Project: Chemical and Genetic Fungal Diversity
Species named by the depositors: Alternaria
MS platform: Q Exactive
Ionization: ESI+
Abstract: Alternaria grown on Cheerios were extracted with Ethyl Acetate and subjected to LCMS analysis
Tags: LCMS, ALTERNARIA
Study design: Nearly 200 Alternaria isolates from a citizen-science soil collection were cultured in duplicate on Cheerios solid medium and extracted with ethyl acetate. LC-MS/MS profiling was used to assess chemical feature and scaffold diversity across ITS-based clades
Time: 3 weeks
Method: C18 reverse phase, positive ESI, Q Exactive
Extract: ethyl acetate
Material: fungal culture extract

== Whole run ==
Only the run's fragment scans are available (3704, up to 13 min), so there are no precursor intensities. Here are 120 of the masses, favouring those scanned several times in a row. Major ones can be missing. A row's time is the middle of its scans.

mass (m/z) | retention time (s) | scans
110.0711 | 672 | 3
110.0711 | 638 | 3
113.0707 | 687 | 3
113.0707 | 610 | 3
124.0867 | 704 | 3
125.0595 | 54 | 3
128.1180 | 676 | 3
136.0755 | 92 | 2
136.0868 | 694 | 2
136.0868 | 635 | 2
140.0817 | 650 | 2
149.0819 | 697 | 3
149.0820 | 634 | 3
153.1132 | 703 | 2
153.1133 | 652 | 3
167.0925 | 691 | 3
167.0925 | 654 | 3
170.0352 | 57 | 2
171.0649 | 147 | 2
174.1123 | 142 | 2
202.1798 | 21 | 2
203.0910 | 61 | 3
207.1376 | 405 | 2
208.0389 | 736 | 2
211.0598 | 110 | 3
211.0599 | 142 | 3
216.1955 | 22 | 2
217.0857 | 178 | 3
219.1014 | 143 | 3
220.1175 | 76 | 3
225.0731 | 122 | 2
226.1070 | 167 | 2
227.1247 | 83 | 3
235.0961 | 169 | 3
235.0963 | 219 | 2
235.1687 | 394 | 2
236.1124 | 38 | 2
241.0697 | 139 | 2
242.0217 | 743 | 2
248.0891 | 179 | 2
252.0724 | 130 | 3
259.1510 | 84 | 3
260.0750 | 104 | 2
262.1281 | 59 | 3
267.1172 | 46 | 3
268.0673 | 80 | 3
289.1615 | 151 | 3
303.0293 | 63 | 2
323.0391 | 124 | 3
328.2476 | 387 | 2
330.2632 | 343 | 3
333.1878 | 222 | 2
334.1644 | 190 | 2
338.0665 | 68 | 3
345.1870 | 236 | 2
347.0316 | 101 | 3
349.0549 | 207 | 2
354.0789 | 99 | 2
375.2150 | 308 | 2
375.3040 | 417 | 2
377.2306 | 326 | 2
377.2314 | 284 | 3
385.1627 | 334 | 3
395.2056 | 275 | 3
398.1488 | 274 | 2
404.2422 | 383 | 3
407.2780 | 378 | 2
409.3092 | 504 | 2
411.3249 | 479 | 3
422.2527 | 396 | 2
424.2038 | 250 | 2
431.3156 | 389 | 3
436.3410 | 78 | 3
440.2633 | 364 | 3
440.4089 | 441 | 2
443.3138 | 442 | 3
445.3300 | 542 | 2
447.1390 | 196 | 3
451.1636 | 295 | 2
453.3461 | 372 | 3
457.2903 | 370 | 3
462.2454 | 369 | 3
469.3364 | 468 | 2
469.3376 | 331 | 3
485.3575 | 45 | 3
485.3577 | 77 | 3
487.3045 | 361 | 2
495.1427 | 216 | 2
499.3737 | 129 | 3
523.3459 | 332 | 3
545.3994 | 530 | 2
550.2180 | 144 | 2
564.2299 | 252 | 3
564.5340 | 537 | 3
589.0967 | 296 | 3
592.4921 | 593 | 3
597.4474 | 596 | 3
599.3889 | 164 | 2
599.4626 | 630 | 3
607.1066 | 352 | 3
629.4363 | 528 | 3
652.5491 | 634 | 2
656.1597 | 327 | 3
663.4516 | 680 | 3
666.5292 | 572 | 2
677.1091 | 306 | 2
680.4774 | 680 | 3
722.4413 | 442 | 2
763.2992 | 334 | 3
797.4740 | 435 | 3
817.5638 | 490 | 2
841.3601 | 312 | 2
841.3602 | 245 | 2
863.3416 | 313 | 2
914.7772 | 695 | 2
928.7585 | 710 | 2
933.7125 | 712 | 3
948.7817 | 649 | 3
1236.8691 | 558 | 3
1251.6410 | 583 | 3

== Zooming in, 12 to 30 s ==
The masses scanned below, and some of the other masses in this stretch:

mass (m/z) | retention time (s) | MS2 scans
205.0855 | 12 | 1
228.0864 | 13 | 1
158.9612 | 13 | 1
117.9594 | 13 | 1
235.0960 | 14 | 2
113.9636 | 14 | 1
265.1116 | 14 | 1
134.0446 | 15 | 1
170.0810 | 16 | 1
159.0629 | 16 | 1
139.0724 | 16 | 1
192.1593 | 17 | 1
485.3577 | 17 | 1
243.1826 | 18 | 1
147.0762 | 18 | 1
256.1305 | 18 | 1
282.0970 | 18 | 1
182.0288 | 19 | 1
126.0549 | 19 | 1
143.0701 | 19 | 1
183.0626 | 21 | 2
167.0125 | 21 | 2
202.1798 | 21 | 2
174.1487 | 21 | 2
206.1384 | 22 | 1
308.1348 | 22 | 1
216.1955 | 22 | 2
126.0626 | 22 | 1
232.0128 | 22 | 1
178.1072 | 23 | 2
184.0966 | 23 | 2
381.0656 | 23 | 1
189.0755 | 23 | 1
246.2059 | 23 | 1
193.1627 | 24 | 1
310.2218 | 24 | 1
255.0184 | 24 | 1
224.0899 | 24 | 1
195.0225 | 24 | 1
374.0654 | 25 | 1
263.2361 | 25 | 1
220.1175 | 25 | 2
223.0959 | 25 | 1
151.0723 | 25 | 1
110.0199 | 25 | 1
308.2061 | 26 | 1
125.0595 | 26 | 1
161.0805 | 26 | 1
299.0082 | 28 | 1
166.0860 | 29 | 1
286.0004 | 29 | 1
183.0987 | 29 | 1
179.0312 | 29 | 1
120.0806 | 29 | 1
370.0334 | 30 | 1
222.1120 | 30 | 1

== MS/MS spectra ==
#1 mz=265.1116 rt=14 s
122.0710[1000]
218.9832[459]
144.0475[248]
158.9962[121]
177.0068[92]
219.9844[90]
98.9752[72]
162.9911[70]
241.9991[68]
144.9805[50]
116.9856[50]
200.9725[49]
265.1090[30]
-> Fragments: 144.0475 C6H10NOS+, 122.0710 C6H8N3+. The ion is C12H17N4OS+. (p = 1.00)

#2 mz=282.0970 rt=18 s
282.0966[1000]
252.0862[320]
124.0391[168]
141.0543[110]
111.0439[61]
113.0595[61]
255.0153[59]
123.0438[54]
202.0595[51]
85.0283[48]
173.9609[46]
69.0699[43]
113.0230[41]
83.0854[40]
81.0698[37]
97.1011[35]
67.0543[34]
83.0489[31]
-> Mass differences fit CH2O to 252.0862. Best ion formula, uncertain: C13H16NO6+. (p = 0.57)

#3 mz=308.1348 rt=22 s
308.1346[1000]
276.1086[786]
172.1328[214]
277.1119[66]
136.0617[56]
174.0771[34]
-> Best ion formula, uncertain: C13H18N5O4+. (p = 0.51)

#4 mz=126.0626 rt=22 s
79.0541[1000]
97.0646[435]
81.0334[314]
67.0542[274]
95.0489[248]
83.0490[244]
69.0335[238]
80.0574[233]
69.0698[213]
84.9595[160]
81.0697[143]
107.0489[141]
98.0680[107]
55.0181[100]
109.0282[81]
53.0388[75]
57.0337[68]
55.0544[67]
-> The ion is C7H9O2+. What was isolated is the M+1 isotope of that ion. (p = 0.97)

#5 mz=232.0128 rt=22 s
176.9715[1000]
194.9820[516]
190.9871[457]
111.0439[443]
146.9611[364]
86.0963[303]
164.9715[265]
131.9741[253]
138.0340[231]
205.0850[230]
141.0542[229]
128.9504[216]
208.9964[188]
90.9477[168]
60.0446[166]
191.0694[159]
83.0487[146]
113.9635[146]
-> Likely inorganic or metal-containing ion. (p = 0.80)

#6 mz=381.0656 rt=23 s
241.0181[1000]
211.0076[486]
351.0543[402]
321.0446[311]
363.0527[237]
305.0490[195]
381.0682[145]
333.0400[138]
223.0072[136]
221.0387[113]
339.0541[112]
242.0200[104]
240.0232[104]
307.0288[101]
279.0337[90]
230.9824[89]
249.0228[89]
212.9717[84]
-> Mass differences fit CH2O to 351.0543, C2H2O to 339.0541, C2H4O2 to 321.0446.

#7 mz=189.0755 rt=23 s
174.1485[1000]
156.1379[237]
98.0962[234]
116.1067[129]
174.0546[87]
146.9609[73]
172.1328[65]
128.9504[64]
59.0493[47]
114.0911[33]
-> Best ion formula, uncertain: C8H13O5+. A better scan would help confirm this. Some main peaks are unassigned, so the spectrum may be mixed.

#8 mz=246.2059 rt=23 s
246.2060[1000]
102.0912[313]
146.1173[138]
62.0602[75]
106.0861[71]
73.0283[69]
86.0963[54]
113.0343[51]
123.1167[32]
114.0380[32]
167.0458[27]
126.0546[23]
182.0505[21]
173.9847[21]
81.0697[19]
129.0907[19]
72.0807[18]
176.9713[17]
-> Fragment formulas: 146.1173 C7H16NO2+, 102.0912 C5H12NO+. Best ion formula, uncertain: C13H28NO3+. (p = 0.81).
Candidates for C13H27NO3 [M+H]+, with the chance of each: CC1(C)CC(O)CC(C)(C)N1CCOCCO (in silico), p=7%; CC(C)(O)CON1C(C)(C)CC(O)CC1(C)C, p=4%; not listed, p=89%

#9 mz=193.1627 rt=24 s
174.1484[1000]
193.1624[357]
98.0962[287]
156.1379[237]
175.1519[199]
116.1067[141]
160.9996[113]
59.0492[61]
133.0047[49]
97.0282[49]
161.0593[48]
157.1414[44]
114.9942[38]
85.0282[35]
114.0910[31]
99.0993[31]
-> Likely Triisopropanolamine, CC(O)CN(CC(C)O)CC(C)O (C9H21NO3, [M+H]+). What was isolated is the M+1 isotope of that ion. (p = 0.82)

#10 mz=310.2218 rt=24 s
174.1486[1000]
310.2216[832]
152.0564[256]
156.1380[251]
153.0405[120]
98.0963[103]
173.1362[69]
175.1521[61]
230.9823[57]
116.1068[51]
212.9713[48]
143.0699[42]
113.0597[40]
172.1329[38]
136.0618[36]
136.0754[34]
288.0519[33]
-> Best ion formula, uncertain: C14H32NO6+. (p = 0.90)

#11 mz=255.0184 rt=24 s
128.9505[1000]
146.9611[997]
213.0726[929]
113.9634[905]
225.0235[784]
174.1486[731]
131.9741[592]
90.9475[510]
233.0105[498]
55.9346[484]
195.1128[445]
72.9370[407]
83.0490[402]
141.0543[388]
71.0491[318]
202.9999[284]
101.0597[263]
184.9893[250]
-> Fragments with one fitting formula: 101.0597 C5H9O2+, 83.0490 C5H7O+, 71.0491 C4H7O+.

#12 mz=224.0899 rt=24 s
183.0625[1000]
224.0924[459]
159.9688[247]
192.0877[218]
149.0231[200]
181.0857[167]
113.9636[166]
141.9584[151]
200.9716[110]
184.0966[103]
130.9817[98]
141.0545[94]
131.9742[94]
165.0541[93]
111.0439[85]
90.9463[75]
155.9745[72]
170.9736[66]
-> Fragments with one fitting formula: 141.0545 C7H9O3+, 111.0439 C6H7O2+.

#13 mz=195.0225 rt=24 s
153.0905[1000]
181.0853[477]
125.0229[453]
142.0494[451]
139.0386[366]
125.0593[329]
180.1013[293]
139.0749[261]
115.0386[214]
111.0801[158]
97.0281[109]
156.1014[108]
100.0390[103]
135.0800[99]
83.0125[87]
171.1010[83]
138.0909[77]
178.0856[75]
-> Fragments with one fitting formula: 83.0125 C4H3O2+.

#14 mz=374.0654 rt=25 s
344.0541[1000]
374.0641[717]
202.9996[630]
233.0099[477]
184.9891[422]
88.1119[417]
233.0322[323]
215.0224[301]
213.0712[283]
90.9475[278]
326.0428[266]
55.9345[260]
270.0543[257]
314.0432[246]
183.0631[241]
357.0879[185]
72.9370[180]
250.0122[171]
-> Mass differences fit CH2O to 344.0541. Fragments with one fitting formula: 88.1119 C5H14N+.

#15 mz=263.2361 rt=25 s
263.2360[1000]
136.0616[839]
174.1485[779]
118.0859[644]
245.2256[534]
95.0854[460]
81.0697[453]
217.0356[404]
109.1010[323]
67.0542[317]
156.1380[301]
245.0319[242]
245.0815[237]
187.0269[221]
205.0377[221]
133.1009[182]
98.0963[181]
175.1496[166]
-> Mass differences fit H2O to 245.2256. The ion is C18H31O+.

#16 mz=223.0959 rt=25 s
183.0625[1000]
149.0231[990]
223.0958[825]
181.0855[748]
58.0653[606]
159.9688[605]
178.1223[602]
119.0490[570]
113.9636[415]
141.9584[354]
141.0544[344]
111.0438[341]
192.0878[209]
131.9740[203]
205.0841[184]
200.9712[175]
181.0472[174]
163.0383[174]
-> Mass differences fit C2H2O to 181.0855. The ion is C12H15O4+.

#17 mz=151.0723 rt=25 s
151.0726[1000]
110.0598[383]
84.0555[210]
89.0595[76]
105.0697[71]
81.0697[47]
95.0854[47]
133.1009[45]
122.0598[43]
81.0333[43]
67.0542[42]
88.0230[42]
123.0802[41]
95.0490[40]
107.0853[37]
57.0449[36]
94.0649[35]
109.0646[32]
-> Best ion formula, uncertain: C7H12NaO2+. Another ion of the same compound would help confirm this.

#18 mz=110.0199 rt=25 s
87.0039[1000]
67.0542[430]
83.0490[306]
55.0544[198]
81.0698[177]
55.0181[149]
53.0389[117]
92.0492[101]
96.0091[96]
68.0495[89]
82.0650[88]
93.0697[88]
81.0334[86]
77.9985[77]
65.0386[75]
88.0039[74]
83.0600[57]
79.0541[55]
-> Fragments with one fitting formula: 65.0386 C5H5+, 55.0181 C3H3O+.

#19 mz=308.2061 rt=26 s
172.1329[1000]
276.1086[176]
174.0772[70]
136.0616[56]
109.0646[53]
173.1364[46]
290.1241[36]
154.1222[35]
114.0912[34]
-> Ranked ion formulas (unconfirmed): C14H30NO6+, score 0.63. If C14H30NO6+: fragment formulas: 172.1329 C9H18NO2+, 109.0646 C7H9O+.

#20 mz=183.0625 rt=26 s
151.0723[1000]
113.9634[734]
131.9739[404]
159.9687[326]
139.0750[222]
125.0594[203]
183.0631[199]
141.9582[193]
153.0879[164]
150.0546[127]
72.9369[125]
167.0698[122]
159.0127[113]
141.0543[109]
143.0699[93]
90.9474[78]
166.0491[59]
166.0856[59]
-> Likely formula C7H12O4 ([M+Na]+, ion C7H12NaO4+). Some main peaks are unassigned, so the spectrum may be mixed.

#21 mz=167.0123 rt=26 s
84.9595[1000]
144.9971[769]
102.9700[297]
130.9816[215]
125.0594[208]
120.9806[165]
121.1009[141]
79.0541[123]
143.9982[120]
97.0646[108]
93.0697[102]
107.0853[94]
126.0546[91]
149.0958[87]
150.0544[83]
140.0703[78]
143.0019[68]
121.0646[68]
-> Likely inorganic or metal-containing ion. (p = 0.80)

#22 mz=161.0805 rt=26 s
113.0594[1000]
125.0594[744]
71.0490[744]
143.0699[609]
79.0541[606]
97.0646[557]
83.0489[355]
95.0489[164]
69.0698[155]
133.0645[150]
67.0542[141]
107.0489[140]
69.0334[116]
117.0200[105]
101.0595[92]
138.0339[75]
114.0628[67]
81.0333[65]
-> Assigned product ions: 143.0699 C7H11O3+, 125.0594 C7H9O2+, 113.0594 C6H9O2+, 71.0490 C4H7O+. Likely formula C7H12O4 ([M+H]+, ion C7H13O4+). (p = 0.94)

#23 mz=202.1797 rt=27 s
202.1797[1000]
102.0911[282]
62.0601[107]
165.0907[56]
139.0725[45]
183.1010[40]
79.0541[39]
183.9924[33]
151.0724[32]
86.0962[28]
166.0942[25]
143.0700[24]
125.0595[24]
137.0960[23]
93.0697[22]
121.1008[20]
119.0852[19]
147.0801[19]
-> Assigned product ions: 102.0911 C5H12NO+, 86.0962 C5H12N+, 79.0541 C6H7+, 62.0601 C2H8NO+. Likely formula C11H23NO2 ([M+H]+, ion C11H24NO2+). (p = 0.83).
Candidates for C11H23NO2 [M+H]+, with the chance of each: 4-Hydroxy-1-(2-hydroxyethyl)-2,2,6,6-tetramethylpiperidine, CC1(C)CC(O)CC(C)(C)N1CCO, p=22%; not listed, p=78%

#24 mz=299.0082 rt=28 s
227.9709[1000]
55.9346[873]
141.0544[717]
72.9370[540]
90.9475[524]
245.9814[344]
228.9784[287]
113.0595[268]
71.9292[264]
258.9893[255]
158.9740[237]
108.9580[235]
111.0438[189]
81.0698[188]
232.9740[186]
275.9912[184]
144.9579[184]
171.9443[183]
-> Probably not a sample metabolite as such: iron adduct ion, FeC10H13NO6+. (p = 0.67)

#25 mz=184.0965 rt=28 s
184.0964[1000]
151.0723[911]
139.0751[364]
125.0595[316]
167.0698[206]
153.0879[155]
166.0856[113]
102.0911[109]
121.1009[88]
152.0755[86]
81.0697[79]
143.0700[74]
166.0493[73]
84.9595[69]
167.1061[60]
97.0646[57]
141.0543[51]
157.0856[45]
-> Mass differences fit NH3 to 167.0698, H2O to 166.0856, CH3NO to 139.0751. The ion is C9H14NO3+. May be an in-source fragment. (p = 0.91)

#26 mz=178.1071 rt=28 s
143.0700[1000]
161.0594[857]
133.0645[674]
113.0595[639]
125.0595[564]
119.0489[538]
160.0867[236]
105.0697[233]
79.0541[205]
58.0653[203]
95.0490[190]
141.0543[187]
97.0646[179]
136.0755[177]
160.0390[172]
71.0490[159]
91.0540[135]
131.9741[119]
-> Elutes with scan 20, and together they fit one molecule, C7H12O4, as [M+Na]+ there and [M+NH4]+ here. So this ion is probably C7H16NO4+.

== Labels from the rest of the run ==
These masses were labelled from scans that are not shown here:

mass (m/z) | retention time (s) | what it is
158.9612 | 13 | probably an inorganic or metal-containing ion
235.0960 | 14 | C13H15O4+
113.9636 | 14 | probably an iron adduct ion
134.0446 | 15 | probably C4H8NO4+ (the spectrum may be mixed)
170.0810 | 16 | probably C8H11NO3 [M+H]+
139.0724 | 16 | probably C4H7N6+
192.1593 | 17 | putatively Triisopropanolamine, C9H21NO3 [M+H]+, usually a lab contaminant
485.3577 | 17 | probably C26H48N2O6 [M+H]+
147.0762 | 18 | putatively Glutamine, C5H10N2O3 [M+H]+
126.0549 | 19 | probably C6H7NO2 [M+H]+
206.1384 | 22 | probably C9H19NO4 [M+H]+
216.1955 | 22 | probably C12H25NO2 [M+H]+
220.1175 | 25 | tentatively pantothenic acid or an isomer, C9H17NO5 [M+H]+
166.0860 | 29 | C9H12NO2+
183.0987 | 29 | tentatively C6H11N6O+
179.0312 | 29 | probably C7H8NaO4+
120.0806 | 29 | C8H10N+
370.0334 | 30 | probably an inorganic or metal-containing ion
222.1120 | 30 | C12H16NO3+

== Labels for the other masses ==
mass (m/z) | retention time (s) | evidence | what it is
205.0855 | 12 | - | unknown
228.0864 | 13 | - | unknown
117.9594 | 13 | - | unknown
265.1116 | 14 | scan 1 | C12H17N4OS+
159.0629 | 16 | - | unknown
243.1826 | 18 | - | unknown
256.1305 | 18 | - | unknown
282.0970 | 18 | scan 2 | tentatively C13H16NO6+
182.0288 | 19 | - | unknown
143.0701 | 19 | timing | probably [M+H-H2O]+ of the molecule that gives 183.0626 (C7H12O4)
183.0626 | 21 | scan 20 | probably C7H12O4 [M+Na]+ (the spectrum may be mixed)
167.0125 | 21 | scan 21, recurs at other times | probably an inorganic or metal-containing ion (perhaps background, or a peak's tail)
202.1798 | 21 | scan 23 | probably C11H23NO2 [M+H]+
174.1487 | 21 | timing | probably [M+H-H2O]+ of the molecule that gives 192.1593 (putatively Triisopropanolamine), usually a lab contaminant
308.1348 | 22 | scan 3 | tentatively C13H18N5O4+
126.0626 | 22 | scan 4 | perhaps an isotope peak of C7H9O2+
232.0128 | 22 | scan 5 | probably an inorganic or metal-containing ion
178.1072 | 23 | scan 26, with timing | probably [M+NH4]+ of the molecule that gives 161.0805 (C7H12O4)
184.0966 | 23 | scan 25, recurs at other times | C9H14NO3+ (perhaps background, or a peak's tail)
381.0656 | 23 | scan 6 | unknown
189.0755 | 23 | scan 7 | tentatively C8H13O5+ (the spectrum may be mixed)
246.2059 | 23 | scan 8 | tentatively C13H28NO3+
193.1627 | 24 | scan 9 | perhaps an isotope peak of C9H22NO3+
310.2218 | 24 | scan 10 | tentatively C14H32NO6+
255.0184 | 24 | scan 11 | unknown
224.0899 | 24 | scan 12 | unknown
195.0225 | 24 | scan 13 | unknown
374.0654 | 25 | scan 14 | unknown
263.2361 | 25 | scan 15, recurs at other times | probably C18H31O+ (perhaps background, or a peak's tail)
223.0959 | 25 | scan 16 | probably C12H15O4+
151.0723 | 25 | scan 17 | tentatively C7H12NaO2+
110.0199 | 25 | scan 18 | unknown
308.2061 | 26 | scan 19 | unknown
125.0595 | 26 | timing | probably [M+H-2H2O]+ of the molecule that gives 161.0805 (C7H12O4)
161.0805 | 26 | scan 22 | probably C7H12O4 [M+H]+
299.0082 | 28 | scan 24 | probably an iron adduct ion
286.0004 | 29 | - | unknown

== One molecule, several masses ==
- At 17 s, 2 masses probably come from one molecule, putatively Triisopropanolamine (C9H21NO3), usually a lab contaminant: 192.1593 [M+H]+ and 174.1487 [M+H-H2O]+.
- At 21 s, 2 masses probably come from one molecule, C7H12O4: 183.0626 [M+Na]+ and 143.0701 [M+H-H2O]+.
- At 26 s, 3 masses probably come from one molecule, C7H12O4: 161.0805 [M+H]+, 178.1072 [M+NH4]+ and 125.0595 [M+H-2H2O]+.